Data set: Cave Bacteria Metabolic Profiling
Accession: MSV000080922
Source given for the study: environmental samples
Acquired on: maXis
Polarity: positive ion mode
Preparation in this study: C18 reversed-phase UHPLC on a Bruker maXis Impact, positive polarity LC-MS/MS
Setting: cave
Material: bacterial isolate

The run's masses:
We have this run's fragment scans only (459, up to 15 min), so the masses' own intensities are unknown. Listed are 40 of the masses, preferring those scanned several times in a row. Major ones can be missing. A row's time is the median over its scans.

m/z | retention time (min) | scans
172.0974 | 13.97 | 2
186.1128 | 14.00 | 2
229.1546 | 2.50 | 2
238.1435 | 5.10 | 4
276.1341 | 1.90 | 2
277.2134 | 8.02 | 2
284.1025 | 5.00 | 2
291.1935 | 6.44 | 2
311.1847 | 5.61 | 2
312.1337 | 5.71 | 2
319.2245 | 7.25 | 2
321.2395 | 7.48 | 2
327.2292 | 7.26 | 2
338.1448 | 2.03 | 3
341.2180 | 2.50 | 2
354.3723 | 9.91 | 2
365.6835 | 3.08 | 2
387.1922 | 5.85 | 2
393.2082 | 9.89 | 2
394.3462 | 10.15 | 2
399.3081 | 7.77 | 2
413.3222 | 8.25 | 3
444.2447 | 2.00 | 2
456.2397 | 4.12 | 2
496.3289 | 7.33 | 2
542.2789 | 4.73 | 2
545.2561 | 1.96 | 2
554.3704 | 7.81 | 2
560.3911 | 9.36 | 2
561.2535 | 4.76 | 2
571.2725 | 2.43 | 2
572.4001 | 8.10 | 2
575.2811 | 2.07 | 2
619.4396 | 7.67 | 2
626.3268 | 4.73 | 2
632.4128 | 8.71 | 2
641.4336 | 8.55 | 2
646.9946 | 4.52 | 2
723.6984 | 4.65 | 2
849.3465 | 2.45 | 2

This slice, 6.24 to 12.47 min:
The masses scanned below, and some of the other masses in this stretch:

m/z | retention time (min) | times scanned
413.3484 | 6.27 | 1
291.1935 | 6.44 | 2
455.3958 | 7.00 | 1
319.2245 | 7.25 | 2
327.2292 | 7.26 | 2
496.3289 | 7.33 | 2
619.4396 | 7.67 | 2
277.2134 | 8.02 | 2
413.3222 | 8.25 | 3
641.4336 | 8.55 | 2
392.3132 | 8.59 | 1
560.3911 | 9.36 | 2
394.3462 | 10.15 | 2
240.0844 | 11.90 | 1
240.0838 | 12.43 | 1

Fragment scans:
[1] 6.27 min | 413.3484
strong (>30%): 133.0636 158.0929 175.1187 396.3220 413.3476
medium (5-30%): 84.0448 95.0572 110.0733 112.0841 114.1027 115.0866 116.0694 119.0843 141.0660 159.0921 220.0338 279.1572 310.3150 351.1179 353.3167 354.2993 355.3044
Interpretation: Tentatively C16:0 N-Acyl Arginine, CCCCCCCCCCCCCCCC(=O)NC(CCCN=C(N)N)C(=O)O or a related isomer (C22H44N4O3, [M+H]+). (p = 0.50).
Fragment ions:
- 84.0448 C4H6NO+
- 114.1027 C5H12N3+
- 115.0866 C5H11N2O+
- 119.0843 C9H11+
- 141.0660 C6H9N2O2+
- 158.0929 C6H12N3O2+
- 159.0921 C10H11N2+
- 175.1187 C6H15N4O2+
- 353.3167 C21H41N2O2+ (loss of CH4N2O)
- 354.2993 C21H40NO3+ (loss of CH5N3)
- 396.3220 C22H42N3O3+ (loss of NH3)
- 413.3476 C22H45N4O3+ precursor

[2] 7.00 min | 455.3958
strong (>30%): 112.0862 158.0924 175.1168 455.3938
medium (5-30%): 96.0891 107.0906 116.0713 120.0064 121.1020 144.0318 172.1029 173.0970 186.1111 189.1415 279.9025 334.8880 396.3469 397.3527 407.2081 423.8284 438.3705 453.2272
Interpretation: C25H51N4O3+; most likely C25H50N4O3 as [M+H]+. No structure assigned.

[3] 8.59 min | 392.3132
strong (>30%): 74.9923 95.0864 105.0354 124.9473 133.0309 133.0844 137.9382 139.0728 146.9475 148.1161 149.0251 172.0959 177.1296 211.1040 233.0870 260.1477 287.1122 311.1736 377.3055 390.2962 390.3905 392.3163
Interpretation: Ion formula C22H43NNaO3+; adduct and structure open. Another ion of the same compound would help confirm this. Much of the strong signal is not assigned to this ion.

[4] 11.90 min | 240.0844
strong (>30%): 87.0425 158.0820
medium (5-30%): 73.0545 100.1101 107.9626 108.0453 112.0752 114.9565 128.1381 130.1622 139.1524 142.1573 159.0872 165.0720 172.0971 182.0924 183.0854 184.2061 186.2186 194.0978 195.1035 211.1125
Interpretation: Best ion formula, uncertain: C9H15NNaO5+. Another ion of the same compound would help confirm this.

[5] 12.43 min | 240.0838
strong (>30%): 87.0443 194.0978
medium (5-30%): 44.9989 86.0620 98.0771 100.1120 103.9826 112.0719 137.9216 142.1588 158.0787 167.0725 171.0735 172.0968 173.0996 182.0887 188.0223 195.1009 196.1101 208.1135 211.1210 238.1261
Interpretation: Best ion formula, uncertain: C9H15NNaO5+. Another ion of the same compound would help confirm this. (p = 0.84).
Fragment ions:
- 44.9989 CHO2+ (loss of C8H14NNaO3)
- 87.0443 C4H7O2+ (loss of C5H8NNaO3)
- 100.1120 C6H14N+ (loss of C3HNaO5)
- 112.0719 C4H11NNaO+ (loss of C5H4O4)
- 158.0787 C5H13NNaO3+ (loss of C4H2O2)
- 172.0968 C8H14NO3+ (loss of CHNaO2)

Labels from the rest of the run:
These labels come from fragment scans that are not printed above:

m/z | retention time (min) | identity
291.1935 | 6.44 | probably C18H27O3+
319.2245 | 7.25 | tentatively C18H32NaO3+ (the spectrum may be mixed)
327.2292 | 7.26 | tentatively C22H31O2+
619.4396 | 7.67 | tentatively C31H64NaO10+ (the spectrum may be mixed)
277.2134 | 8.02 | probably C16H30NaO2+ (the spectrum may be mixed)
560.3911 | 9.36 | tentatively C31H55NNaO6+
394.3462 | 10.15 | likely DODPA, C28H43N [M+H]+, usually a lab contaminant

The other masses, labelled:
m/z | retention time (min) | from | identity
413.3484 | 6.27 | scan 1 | tentatively C16:0 N-Acyl Arginine or an isomer, C22H44N4O3 [M+H]+
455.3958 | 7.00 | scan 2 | probably C25H50N4O3 [M+H]+
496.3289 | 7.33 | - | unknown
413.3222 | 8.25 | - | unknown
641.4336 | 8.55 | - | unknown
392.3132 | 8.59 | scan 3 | probably C22H43NNaO3+ (the spectrum may be mixed)
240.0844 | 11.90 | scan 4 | tentatively C9H15NNaO5+
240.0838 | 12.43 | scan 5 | tentatively C9H15NNaO5+